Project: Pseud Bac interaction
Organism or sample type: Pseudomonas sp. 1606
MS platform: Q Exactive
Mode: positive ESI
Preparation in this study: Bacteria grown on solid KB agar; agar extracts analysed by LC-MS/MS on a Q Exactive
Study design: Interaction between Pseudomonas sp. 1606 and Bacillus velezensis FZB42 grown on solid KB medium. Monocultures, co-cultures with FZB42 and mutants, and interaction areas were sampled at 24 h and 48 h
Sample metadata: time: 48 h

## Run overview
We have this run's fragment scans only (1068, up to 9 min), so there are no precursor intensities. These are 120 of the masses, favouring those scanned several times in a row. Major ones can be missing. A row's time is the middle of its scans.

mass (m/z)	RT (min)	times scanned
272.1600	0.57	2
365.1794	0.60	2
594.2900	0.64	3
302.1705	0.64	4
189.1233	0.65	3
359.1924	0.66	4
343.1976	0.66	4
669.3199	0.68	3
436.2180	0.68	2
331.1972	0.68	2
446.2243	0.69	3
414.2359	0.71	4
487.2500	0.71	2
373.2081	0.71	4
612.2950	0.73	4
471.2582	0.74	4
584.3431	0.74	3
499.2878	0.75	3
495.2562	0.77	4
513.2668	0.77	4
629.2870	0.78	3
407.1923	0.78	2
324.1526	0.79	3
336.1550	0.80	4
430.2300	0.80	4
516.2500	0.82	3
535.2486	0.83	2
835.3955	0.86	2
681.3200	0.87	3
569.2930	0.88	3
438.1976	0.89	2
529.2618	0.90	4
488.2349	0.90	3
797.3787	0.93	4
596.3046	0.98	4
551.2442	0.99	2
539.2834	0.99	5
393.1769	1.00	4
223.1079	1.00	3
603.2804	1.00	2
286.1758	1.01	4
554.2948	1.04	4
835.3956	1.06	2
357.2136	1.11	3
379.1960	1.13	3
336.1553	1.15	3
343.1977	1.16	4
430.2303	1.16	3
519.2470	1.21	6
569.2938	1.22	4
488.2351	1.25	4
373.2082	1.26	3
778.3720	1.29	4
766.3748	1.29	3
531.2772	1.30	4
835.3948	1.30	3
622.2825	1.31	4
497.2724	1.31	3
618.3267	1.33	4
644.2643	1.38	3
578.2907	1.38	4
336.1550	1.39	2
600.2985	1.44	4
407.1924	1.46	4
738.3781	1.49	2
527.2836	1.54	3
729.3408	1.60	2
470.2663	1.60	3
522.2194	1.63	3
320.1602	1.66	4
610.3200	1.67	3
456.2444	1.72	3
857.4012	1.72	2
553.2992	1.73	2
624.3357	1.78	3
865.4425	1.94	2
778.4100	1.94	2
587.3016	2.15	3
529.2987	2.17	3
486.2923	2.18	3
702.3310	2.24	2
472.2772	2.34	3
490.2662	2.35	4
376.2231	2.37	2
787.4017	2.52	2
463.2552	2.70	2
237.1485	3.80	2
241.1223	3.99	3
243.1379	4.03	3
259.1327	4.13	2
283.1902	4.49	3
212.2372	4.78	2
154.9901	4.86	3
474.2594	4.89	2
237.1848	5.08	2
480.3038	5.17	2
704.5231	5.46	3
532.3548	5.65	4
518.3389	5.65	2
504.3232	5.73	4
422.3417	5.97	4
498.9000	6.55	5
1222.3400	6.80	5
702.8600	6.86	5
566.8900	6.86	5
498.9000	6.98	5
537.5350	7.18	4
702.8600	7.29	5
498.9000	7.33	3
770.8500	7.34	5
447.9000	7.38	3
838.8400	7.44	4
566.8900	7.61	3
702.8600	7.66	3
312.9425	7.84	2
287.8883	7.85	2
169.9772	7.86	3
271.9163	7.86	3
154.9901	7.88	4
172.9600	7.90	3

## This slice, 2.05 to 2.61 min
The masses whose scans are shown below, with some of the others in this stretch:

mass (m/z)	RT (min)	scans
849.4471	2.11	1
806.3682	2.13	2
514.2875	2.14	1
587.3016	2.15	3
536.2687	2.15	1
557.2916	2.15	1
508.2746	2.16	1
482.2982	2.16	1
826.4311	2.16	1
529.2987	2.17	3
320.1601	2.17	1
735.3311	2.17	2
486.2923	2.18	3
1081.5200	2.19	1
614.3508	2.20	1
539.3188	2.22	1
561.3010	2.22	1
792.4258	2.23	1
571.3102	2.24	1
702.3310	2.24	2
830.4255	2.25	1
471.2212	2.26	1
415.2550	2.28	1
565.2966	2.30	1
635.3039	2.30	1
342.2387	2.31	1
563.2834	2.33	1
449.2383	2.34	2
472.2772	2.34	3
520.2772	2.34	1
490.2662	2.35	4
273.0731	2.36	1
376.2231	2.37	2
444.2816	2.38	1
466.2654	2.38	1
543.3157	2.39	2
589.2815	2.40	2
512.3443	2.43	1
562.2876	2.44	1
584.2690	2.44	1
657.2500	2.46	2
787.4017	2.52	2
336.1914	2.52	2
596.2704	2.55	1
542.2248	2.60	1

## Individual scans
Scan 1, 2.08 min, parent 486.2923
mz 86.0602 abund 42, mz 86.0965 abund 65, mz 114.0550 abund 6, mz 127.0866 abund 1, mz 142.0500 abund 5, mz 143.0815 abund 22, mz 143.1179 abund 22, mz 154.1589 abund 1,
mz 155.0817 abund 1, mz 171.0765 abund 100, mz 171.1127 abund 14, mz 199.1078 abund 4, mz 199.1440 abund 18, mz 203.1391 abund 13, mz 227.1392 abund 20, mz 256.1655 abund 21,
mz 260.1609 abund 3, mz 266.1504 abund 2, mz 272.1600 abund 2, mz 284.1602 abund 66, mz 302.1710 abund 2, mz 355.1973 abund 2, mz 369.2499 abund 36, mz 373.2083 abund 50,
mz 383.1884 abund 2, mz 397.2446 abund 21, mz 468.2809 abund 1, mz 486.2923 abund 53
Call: Likely formula C22H39N5O7 ([M+H]+, ion C22H40N5O7+). (p = 0.99).
Peaks:
  m/z 86.0602 C4H8NO+
  m/z 86.0965 C5H12N+
  m/z 114.0550 C5H8NO2+
  m/z 142.0500 C6H8NO3+
  m/z 143.0815 C6H11N2O2+
  m/z 143.1179 C7H15N2O+
  m/z 171.0765 C7H11N2O3+
  m/z 171.1127 C8H15N2O2+
  m/z 199.1440 C10H19N2O2+
  m/z 203.1391 C9H19N2O3+
  m/z 227.1392 C11H19N2O3+
  m/z 256.1655 C12H22N3O3+
  m/z 284.1602 C13H22N3O4+
  m/z 369.2499 C18H33N4O4+
  m/z 373.2083 C16H29N4O6+
  m/z 397.2446 C19H33N4O5+
  m/z 486.2923 C22H40N5O7+ precursor

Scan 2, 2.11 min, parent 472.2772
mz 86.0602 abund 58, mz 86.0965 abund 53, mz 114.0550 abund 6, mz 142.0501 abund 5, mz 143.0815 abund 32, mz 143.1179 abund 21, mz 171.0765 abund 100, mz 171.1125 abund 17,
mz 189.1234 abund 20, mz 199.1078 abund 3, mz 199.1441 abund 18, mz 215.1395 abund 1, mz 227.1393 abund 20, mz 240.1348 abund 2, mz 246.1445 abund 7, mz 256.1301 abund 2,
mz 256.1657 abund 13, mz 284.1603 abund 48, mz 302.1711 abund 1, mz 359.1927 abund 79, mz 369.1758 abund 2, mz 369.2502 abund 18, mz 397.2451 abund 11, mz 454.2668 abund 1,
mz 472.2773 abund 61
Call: Likely formula C21H37N5O7 ([M+H]+, ion C21H38N5O7+). (p = 0.99).
Peaks:
  m/z 86.0602 C4H8NO+
  m/z 86.0965 C5H12N+
  m/z 114.0550 C5H8NO2+
  m/z 142.0501 C6H8NO3+
  m/z 143.0815 C6H11N2O2+
  m/z 143.1179 C7H15N2O+
  m/z 171.0765 C7H11N2O3+
  m/z 171.1125 C8H15N2O2+
  m/z 189.1234 C8H17N2O3+
  m/z 199.1441 C10H19N2O2+
  m/z 227.1393 C11H19N2O3+
  m/z 246.1445 C10H20N3O4+
  m/z 256.1657 C12H22N3O3+
  m/z 284.1603 C13H22N3O4+
  m/z 359.1927 C15H27N4O6+
  m/z 369.2502 C18H33N4O4+
  m/z 397.2451 C19H33N4O5+
  m/z 472.2773 C21H38N5O7+ precursor

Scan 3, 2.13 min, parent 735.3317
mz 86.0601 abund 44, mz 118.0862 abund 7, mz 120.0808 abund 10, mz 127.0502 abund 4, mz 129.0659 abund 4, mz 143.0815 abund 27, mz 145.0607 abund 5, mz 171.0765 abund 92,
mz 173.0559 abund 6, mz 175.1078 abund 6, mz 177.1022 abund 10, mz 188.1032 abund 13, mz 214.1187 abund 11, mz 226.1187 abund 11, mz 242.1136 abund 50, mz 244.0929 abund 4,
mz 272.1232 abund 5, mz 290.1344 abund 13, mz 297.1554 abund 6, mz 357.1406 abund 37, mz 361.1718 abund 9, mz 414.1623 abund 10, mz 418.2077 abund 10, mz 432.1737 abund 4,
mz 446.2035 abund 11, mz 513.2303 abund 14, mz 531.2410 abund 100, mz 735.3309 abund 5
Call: Likely formula C32H46N8O12 ([M+H]+, ion C32H47N8O12+). (p = 0.81).
Ranked candidates for C32H46N8O12 [M+H]+:
  CC(NC(=O)CNC(=O)C1CC(O)CN1C(=O)C(Cc1ccccc1)NC(=O)CN)C(=O)NC(CC(=O)O)C(=O)NCC(=O)NC(C(=O)O)C(C)C (in silico), p=0.14
  something else, p=0.86
Peaks:
  m/z 86.0601 C4H8NO+
  m/z 118.0862 C5H12NO2+
  m/z 120.0808 C8H10N+
  m/z 129.0659 C5H9N2O2+
  m/z 143.0815 C6H11N2O2+
  m/z 145.0607 C5H9N2O3+
  m/z 171.0765 C7H11N2O3+
  m/z 173.0559 C6H9N2O4+
  m/z 175.1078 C7H15N2O3+
  m/z 177.1022 C10H13N2O+
  m/z 188.1032 C7H14N3O3+
  m/z 214.1187 C9H16N3O3+
  m/z 226.1187 C10H16N3O3+
  m/z 242.1136 C10H16N3O4+
  m/z 244.0929 C9H14N3O5+
  m/z 290.1344 C11H20N3O6+
  m/z 414.1623 C16H24N5O8+
  m/z 513.2303 C21H33N6O9+
  m/z 531.2410 C21H35N6O10+
  m/z 735.3309 C32H47N8O12+ precursor

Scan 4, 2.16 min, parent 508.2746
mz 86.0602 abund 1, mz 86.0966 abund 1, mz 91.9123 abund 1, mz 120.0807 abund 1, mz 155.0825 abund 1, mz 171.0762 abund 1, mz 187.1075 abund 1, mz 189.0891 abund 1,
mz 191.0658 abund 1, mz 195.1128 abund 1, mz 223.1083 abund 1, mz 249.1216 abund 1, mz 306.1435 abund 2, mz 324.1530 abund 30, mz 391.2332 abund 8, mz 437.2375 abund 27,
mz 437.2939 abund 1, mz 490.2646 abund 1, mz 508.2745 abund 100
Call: Elutes with scan 1, and the two masses fit one molecule, C22H39N5O7, as [M+H]+ there and [M+Na]+ here. So this ion is probably C22H39N5NaO7+.
Peaks:
  m/z 86.0966 C5H12N+
  m/z 120.0807 C8H10N+
  m/z 324.1530 C13H23N3NaO5+
  m/z 437.2375 C19H34N4NaO6+
  m/z 490.2646 C22H37N5NaO6+
  m/z 508.2745 C22H39N5NaO7+ precursor

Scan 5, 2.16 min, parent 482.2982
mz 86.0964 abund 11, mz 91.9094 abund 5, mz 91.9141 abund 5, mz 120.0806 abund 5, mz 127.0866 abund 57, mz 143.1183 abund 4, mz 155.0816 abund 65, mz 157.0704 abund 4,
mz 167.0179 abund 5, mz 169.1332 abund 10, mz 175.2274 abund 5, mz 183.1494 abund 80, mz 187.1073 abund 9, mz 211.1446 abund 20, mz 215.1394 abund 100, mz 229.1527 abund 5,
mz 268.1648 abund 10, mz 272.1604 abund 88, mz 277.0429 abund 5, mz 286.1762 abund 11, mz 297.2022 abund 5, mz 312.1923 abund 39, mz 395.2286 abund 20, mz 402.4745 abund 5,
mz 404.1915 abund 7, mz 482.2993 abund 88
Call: Likely formula C23H39N5O6 ([M+H]+, ion C23H40N5O6+). (p = 0.96). Class: Polypeptides.
Ranked candidates for C23H39N5O6 [M+H]+:
  CC(C)CC(NC(=O)C1CCCN1)C(=O)NCC(=O)N1CCCC1C(=O)NC(C(=O)O)C(C)C (in silico), p=0.09
  CCC(C)C(NC(=O)C1CCCN1)C(=O)NCC(=O)N1CCCC1C(=O)NC(C(=O)O)C(C)C (in silico), p=0.07
  something else, p=0.84
Peaks:
  m/z 86.0964 C5H12N+
  m/z 120.0806 C8H10N+
  m/z 127.0866 C6H11N2O+
  m/z 143.1183 C7H15N2O+
  m/z 155.0816 C7H11N2O2+
  m/z 169.1332 C9H17N2O+
  m/z 183.1494 C10H19N2O+
  m/z 187.1073 C8H15N2O3+
  m/z 211.1446 C11H19N2O2+
  m/z 215.1394 C10H19N2O3+
  m/z 268.1648 C13H22N3O3+
  m/z 272.1604 C12H22N3O4+
  m/z 286.1762 C13H24N3O4+
  m/z 297.2022 C12H29N2O6+
  m/z 312.1923 C15H26N3O4+
  m/z 395.2286 C19H31N4O5+
  m/z 482.2993 C23H40N5O6+ precursor

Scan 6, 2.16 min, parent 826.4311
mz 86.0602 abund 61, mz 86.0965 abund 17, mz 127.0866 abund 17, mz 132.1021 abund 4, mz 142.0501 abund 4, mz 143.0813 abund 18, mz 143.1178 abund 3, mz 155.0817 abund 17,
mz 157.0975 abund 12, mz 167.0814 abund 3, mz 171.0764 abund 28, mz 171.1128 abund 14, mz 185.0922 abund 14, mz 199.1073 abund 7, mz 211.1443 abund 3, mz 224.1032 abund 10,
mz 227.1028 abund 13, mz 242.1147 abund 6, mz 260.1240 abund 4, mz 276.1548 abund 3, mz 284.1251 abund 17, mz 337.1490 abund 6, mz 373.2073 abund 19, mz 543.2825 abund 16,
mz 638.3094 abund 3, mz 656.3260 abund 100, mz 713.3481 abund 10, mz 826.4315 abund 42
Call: Likely formula C36H59N9O13 ([M+H]+, ion C36H60N9O13+). (p = 0.80).
Peaks:
  m/z 86.0602 C4H8NO+
  m/z 86.0965 C5H12N+
  m/z 127.0866 C6H11N2O+
  m/z 143.0813 C6H11N2O2+
  m/z 155.0817 C7H11N2O2+
  m/z 157.0975 C7H13N2O2+
  m/z 171.0764 C7H11N2O3+
  m/z 171.1128 C8H15N2O2+
  m/z 185.0922 C8H13N2O3+
  m/z 199.1073 C9H15N2O3+
  m/z 224.1032 C10H14N3O3+
  m/z 227.1028 C10H15N2O4+
  m/z 242.1147 C11H12N7+
  m/z 260.1240 C10H18N3O5+
  m/z 337.1490 C14H25O9+
  m/z 543.2825 C28H39N4O7+
  m/z 826.4315 C36H60N9O13+ precursor

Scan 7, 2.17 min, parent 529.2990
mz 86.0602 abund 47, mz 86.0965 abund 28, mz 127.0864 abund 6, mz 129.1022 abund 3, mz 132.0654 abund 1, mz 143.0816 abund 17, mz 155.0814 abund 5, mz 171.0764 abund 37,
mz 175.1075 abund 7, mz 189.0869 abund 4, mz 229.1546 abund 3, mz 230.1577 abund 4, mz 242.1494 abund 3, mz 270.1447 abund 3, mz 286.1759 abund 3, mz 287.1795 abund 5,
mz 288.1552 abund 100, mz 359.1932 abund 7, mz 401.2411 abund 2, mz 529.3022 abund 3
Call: Likely formula C23H40N6O8 ([M+H]+, ion C23H41N6O8+). (p = 0.73).
Peaks:
  m/z 86.0602 C4H8NO+
  m/z 86.0965 C5H12N+
  m/z 127.0864 C6H11N2O+
  m/z 143.0816 C6H11N2O2+
  m/z 155.0814 C7H11N2O2+
  m/z 171.0764 C7H11N2O3+
  m/z 175.1075 C7H15N2O3+
  m/z 288.1552 C12H22N3O5+
  m/z 359.1932 C15H27N4O6+
  m/z 529.3022 C23H41N6O8+ precursor

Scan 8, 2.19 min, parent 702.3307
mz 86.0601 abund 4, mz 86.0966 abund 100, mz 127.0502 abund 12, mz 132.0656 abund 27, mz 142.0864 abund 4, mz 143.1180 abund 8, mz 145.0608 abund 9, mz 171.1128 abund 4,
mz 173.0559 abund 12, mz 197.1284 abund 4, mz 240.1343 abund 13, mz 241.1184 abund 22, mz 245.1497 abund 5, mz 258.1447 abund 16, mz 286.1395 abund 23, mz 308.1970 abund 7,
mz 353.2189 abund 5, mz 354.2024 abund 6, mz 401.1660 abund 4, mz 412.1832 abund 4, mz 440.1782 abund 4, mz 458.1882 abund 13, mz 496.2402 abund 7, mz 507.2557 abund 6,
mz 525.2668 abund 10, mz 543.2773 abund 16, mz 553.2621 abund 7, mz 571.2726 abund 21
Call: Likely formula C29H47N7O13 ([M+H]+, ion C29H48N7O13+). (p = 0.97).
Peaks:
  m/z 86.0601 C4H8NO+
  m/z 86.0966 C5H12N+
  m/z 127.0502 C5H7N2O2+
  m/z 132.0656 C5H10NO3+
  m/z 143.1180 C7H15N2O+
  m/z 145.0608 C5H9N2O3+
  m/z 171.1128 C8H15N2O2+
  m/z 173.0559 C6H9N2O4+
  m/z 197.1284 C10H17N2O2+
  m/z 240.1343 C11H18N3O3+
  m/z 241.1184 C11H17N2O4+
  m/z 245.1497 C11H21N2O4+
  m/z 258.1447 C11H20N3O4+
  m/z 286.1395 C12H20N3O5+
  m/z 308.1970 C16H26N3O3+
  m/z 353.2189 C17H29N4O4+
  m/z 354.2024 C17H28N3O5+
  m/z 412.1832 C17H26N5O7+
  m/z 440.1782 C18H26N5O8+
  m/z 571.2726 C24H39N6O10+

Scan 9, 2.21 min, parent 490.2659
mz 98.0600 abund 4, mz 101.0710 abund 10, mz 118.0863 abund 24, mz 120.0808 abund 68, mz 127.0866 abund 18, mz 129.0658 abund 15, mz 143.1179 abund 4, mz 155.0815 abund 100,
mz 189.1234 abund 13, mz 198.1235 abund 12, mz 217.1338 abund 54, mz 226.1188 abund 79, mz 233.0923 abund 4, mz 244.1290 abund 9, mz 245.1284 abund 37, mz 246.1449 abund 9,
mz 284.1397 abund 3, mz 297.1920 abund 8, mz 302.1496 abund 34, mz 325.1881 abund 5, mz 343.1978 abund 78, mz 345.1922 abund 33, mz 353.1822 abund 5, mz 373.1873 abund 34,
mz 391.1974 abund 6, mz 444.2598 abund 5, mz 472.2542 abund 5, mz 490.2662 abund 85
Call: Likely formula C24H35N5O6 ([M+H]+, ion C24H36N5O6+). (p = 1.00).
Ranked candidates for C24H35N5O6 [M+H]+:
  CC(NC(=O)CNC(=O)C1CCCN1C(=O)C(N)Cc1ccccc1)C(=O)NC(C(=O)O)C(C)C (in silico), p=0.22
  something else, p=0.78
Peaks:
  m/z 98.0600 C5H8NO+
  m/z 101.0710 C4H9N2O+
  m/z 118.0863 C5H12NO2+
  m/z 120.0808 C8H10N+
  m/z 127.0866 C6H11N2O+
  m/z 129.0658 C5H9N2O2+
  m/z 155.0815 C7H11N2O2+
  m/z 189.1234 C8H17N2O3+
  m/z 198.1235 C9H16N3O2+
  m/z 217.1338 C13H17N2O+
  m/z 226.1188 C10H16N3O3+
  m/z 244.1290 C10H18N3O4+
  m/z 245.1284 C14H17N2O2+
  m/z 246.1449 C10H20N3O4+
  m/z 297.1920 C14H25N4O3+
  m/z 302.1496 C16H20N3O3+
  m/z 343.1978 C15H27N4O5+
  m/z 345.1922 C18H25N4O3+
  m/z 353.1822 C16H25N4O5+
  m/z 373.1873 C19H25N4O4+
  m/z 391.1974 C19H27N4O5+
  m/z 444.2598 C23H34N5O4+
  m/z 472.2542 C24H34N5O5+
  m/z 490.2662 C24H36N5O6+ precursor

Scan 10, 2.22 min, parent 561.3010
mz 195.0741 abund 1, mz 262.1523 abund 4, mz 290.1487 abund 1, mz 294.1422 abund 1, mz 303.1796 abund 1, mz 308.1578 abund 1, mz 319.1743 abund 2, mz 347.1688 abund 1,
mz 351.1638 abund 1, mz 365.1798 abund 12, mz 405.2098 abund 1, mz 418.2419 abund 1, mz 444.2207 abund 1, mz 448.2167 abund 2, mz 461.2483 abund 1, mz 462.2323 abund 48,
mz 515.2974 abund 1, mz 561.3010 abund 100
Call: Likely formula C25H42N6O7 ([M+Na]+, ion C25H42N6NaO7+). (p = 0.98).
Ranked candidates for C25H42N6O7 [M+Na]+:
  CCC(C)C(NC(=O)C1CCCN1C(=O)CN)C(=O)NCC(=O)N1CCCC1C(=O)NC(C(=O)O)C(C)C, p=0.12
  CC(C)CC(NC(=O)C1CCCN1C(=O)CN)C(=O)NCC(=O)N1CCCC1C(=O)NC(C(=O)O)C(C)C (in silico), p=0.03
  something else, p=0.85
Peaks:
  m/z 262.1523 C12H21N3NaO2+
  m/z 365.1798 C15H26N4NaO5+
  m/z 462.2323 C20H33N5NaO6+
  m/z 561.3010 C25H42N6NaO7+ precursor

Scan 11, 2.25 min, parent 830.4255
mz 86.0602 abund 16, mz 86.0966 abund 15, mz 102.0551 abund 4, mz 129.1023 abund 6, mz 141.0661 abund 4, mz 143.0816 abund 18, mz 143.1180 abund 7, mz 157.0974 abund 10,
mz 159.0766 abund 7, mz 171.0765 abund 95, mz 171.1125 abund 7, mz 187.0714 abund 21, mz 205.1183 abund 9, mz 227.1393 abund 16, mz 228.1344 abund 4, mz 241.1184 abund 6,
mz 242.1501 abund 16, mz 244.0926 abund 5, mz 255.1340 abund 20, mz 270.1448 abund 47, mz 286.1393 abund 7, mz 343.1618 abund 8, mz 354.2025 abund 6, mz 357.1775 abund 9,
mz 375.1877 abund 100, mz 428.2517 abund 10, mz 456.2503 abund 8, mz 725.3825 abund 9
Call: Tentative composition C35H60N9O14+. (p = 0.73).
Peaks:
  m/z 86.0602 C4H8NO+
  m/z 86.0966 C5H12N+
  m/z 102.0551 C4H8NO2+
  m/z 129.1023 C6H13N2O+
  m/z 141.0661 C6H9N2O2+
  m/z 143.0816 C6H11N2O2+
  m/z 143.1180 C7H15N2O+
  m/z 157.0974 C7H13N2O2+
  m/z 159.0766 C6H11N2O3+
  m/z 171.0765 C7H11N2O3+
  m/z 171.1125 C8H15N2O2+
  m/z 187.0714 C7H11N2O4+
  m/z 205.1183 C8H17N2O4+
  m/z 227.1393 C11H19N2O3+
  m/z 228.1344 C10H18N3O3+
  m/z 241.1184 C11H17N2O4+
  m/z 242.1501 C11H20N3O3+
  m/z 244.0926 C9H14N3O5+
  m/z 255.1340 C12H19N2O4+
  m/z 270.1448 C12H20N3O4+
  m/z 286.1393 C12H20N3O5+
  m/z 725.3825 C32H53N8O11+

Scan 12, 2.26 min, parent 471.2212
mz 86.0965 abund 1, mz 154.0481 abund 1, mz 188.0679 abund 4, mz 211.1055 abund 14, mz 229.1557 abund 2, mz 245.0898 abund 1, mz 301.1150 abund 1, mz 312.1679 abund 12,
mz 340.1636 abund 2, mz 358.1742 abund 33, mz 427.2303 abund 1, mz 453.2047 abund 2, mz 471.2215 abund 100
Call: Likely formula C22H32N4O6 ([M+Na]+, ion C22H32N4NaO6+). This ion alone may not settle the call. (p = 0.93).
Peaks:
  m/z 188.0679 C9H11NNaO2+
  m/z 211.1055 C8H16N2NaO3+
  m/z 312.1679 C16H23N3NaO2+
  m/z 340.1636 C17H23N3NaO3+
  m/z 358.1742 C17H25N3NaO4+
  m/z 471.2215 C22H32N4NaO6+ precursor

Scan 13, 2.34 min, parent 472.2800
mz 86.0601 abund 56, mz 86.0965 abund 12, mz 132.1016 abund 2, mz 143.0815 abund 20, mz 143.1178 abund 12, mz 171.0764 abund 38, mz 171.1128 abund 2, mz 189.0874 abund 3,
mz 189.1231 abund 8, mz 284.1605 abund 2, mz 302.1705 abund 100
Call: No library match. Candidate ion formulas, none certain: C26H38N3O5+ 0.48. Small ions: 171.0764 C7H11N2O3+, 143.1178 C7H15N2O+, 143.0815 C6H11N2O2+, 86.0965 C5H12N+, 86.0601 C4H8NO+.

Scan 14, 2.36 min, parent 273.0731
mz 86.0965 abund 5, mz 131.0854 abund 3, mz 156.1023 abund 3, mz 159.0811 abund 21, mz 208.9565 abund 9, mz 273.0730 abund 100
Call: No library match. No confident formula. Small ions: 131.0854 C10H11+, 86.0965 C5H12N+.

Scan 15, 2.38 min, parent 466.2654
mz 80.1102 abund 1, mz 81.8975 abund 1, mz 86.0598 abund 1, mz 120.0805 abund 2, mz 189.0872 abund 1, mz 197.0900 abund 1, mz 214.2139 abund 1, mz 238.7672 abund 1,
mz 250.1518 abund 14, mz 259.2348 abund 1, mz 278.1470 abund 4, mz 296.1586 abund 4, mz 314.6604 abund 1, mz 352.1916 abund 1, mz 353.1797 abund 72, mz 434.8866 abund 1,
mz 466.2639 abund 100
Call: Tentative composition C22H36N5O6+. This ion alone may not settle the call.

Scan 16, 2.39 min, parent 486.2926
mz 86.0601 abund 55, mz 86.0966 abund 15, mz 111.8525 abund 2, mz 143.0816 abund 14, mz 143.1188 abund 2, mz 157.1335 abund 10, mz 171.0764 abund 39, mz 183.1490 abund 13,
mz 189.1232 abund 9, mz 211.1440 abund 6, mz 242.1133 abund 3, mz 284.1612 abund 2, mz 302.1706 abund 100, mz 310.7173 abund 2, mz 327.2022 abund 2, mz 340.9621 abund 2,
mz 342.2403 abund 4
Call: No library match. Candidate ion formulas, none certain: C22H40N5O7+ 0.16. Small ions: 171.0764 C7H11N2O3+, 157.1335 C8H17N2O+, 143.0816 C6H11N2O2+, 86.0966 C5H12N+, 86.0601 C4H8NO+.

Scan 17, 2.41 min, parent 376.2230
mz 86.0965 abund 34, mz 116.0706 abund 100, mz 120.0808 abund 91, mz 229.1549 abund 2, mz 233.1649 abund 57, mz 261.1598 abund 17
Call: Tentatively Leu-Phe-Pro, CC(C)CC(N)C(=O)NC(Cc1ccccc1)C(=O)N1CCCC1C(=O)O or a related isomer (C20H29N3O4, [M+H]+). (p = 0.52).
Ranked candidates for C20H29N3O4 [M+H]+:
  Leu-Phe-Pro, CC(C)CC(N)C(=O)NC(Cc1ccccc1)C(=O)N1CCCC1C(=O)O, p=0.25
  Ile-Phe-Pro, CCC(C)C(N)C(=O)NC(Cc1ccccc1)C(=O)N1CCCC1C(=O)O, p=0.09
  Phe-Leu-Pro, CC(C)CC(NC(=O)C(N)Cc1ccccc1)C(=O)N1CCCC1C(=O)O, p=0.04
  Phe-Ile-Pro, CCC(C)C(NC(=O)C(N)Cc1ccccc1)C(=O)N1CCCC1C(=O)O, p=0.04
  something else, p=0.58
Peaks:
  m/z 86.0965 C5H12N+
  m/z 116.0706 C5H10NO2+
  m/z 120.0808 C8H10N+
  m/z 233.1649 C14H21N2O+
  m/z 261.1598 C15H21N2O2+

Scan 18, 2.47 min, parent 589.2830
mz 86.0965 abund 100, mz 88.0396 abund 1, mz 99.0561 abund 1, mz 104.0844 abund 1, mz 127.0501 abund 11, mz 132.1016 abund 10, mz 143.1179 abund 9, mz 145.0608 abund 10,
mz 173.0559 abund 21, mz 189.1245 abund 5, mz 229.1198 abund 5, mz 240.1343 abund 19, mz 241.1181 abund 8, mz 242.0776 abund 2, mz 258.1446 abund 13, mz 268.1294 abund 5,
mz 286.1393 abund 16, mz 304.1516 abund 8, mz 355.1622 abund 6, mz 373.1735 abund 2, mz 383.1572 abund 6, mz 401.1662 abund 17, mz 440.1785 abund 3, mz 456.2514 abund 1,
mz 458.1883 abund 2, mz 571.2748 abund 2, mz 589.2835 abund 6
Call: Likely formula C24H40N6O11 ([M+H]+, ion C24H41N6O11+). (p = 0.95).
Peaks:
  m/z 86.0965 C5H12N+
  m/z 127.0501 C5H7N2O2+
  m/z 132.1016 C6H14NO2+
  m/z 143.1179 C7H15N2O+
  m/z 145.0608 C5H9N2O3+
  m/z 173.0559 C6H9N2O4+
  m/z 229.1198 C11H13N6+
  m/z 240.1343 C11H18N3O3+
  m/z 241.1181 C11H17N2O4+
  m/z 258.1446 C11H20N3O4+
  m/z 268.1294 C12H18N3O4+
  m/z 286.1393 C12H20N3O5+
  m/z 355.1622 C15H23N4O6+
  m/z 383.1572 C16H23N4O7+
  m/z 401.1662 C16H25N4O8+
  m/z 589.2835 C24H41N6O11+ precursor

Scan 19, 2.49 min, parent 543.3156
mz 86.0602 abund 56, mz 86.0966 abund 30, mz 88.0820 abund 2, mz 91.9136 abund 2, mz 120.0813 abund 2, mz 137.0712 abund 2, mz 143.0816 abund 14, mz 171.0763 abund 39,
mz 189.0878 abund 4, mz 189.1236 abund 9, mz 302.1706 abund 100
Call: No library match. No confident formula. Small ions: 171.0763 C7H11N2O3+, 143.0816 C6H11N2O2+, 86.0966 C5H12N+, 86.0602 C4H8NO+.

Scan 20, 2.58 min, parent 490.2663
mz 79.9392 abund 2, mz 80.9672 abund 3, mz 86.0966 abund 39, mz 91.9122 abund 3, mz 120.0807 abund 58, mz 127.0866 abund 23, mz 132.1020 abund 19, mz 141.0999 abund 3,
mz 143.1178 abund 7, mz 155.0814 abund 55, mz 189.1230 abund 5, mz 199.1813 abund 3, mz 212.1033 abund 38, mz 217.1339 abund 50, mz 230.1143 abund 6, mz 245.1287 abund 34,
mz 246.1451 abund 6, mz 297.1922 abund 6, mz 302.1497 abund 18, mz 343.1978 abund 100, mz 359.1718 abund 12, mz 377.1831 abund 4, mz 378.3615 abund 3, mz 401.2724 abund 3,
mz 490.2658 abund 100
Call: Likely formula C24H35N5O6 ([M+H]+, ion C24H36N5O6+). (p = 0.98).
Peaks:
  m/z 86.0966 C5H12N+
  m/z 120.0807 C8H10N+
  m/z 127.0866 C6H11N2O+
  m/z 132.1020 C6H14NO2+
  m/z 143.1178 C7H15N2O+
  m/z 155.0814 C7H11N2O2+
  m/z 189.1230 C8H17N2O3+
  m/z 212.1033 C9H14N3O3+
  m/z 217.1339 C13H17N2O+
  m/z 230.1143 C9H16N3O4+
  m/z 245.1287 C14H17N2O2+
  m/z 246.1451 C10H20N3O4+
  m/z 297.1922 C14H25N4O3+
  m/z 302.1497 C16H20N3O3+
  m/z 343.1978 C15H27N4O5+
  m/z 359.1718 C18H23N4O4+
  m/z 490.2658 C24H36N5O6+ precursor

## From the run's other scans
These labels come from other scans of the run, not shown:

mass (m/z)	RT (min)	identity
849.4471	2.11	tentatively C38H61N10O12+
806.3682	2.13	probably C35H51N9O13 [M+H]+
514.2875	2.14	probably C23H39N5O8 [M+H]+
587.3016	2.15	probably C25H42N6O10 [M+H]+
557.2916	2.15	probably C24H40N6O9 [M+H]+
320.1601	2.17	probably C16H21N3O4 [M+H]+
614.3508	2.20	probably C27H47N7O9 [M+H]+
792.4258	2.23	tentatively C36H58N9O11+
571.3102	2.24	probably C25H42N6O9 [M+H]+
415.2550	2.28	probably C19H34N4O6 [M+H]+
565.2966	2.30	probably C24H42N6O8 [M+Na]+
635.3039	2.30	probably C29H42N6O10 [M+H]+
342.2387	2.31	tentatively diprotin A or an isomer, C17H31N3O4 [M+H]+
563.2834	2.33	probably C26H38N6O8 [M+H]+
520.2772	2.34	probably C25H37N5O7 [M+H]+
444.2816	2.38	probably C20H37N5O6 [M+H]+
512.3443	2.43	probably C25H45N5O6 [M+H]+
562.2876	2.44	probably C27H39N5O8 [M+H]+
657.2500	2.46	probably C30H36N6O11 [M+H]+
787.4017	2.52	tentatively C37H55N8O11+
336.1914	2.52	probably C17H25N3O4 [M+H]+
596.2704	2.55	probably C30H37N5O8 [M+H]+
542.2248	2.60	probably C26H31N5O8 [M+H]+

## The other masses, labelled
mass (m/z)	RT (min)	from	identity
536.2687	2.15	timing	probably [M+Na]+ of the molecule that gives 514.2875 (C23H39N5O8)
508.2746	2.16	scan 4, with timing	probably [M+Na]+ of the molecule that gives 486.2923 (C22H39N5O7)
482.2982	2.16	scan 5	probably C23H39N5O6 [M+H]+
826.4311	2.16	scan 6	probably C36H59N9O13 [M+H]+
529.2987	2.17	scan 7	probably C23H40N6O8 [M+H]+
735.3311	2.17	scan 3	probably C32H46N8O12 [M+H]+
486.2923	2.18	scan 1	probably C22H39N5O7 [M+H]+
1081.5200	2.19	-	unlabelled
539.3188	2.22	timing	probably [M+H]+ of the molecule that gives 561.3010 (C25H42N6O7)
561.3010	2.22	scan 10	probably C25H42N6O7 [M+Na]+
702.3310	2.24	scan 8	probably C29H47N7O13 [M+H]+
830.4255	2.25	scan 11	tentatively C35H60N9O14+
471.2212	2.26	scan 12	probably C22H32N4O6 [M+Na]+
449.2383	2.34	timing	probably [M+H]+ of the molecule that gives 471.2212 (C22H32N4O6)
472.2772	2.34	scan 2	probably C21H37N5O7 [M+H]+
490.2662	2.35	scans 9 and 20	probably C24H35N5O6 [M+H]+
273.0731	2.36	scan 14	unlabelled
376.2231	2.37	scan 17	tentatively Leu-Phe-Pro or an isomer, C20H29N3O4 [M+H]+
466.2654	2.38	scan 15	tentatively C22H36N5O6+
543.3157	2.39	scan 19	unlabelled
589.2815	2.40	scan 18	probably C24H40N6O11 [M+H]+
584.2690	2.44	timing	probably [M+Na]+ of the molecule that gives 562.2876 (C27H39N5O8)

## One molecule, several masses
- At 2.14 min, 2 masses probably come from one molecule, C23H39N5O8: 514.2875 [M+H]+ and 536.2687 [M+Na]+.
- At 2.18 min, 2 masses probably come from one molecule, C22H39N5O7: 486.2923 [M+H]+ and 508.2746 [M+Na]+.
- At 2.22 min, 2 masses probably come from one molecule, C25H42N6O7: 561.3010 [M+Na]+ and 539.3188 [M+H]+.
- At 2.26 min, 2 masses probably come from one molecule, C22H32N4O6: 471.2212 [M+Na]+ and 449.2383 [M+H]+.
- At 2.44 min, 2 masses probably come from one molecule, C27H39N5O8: 562.2876 [M+H]+ and 584.2690 [M+Na]+.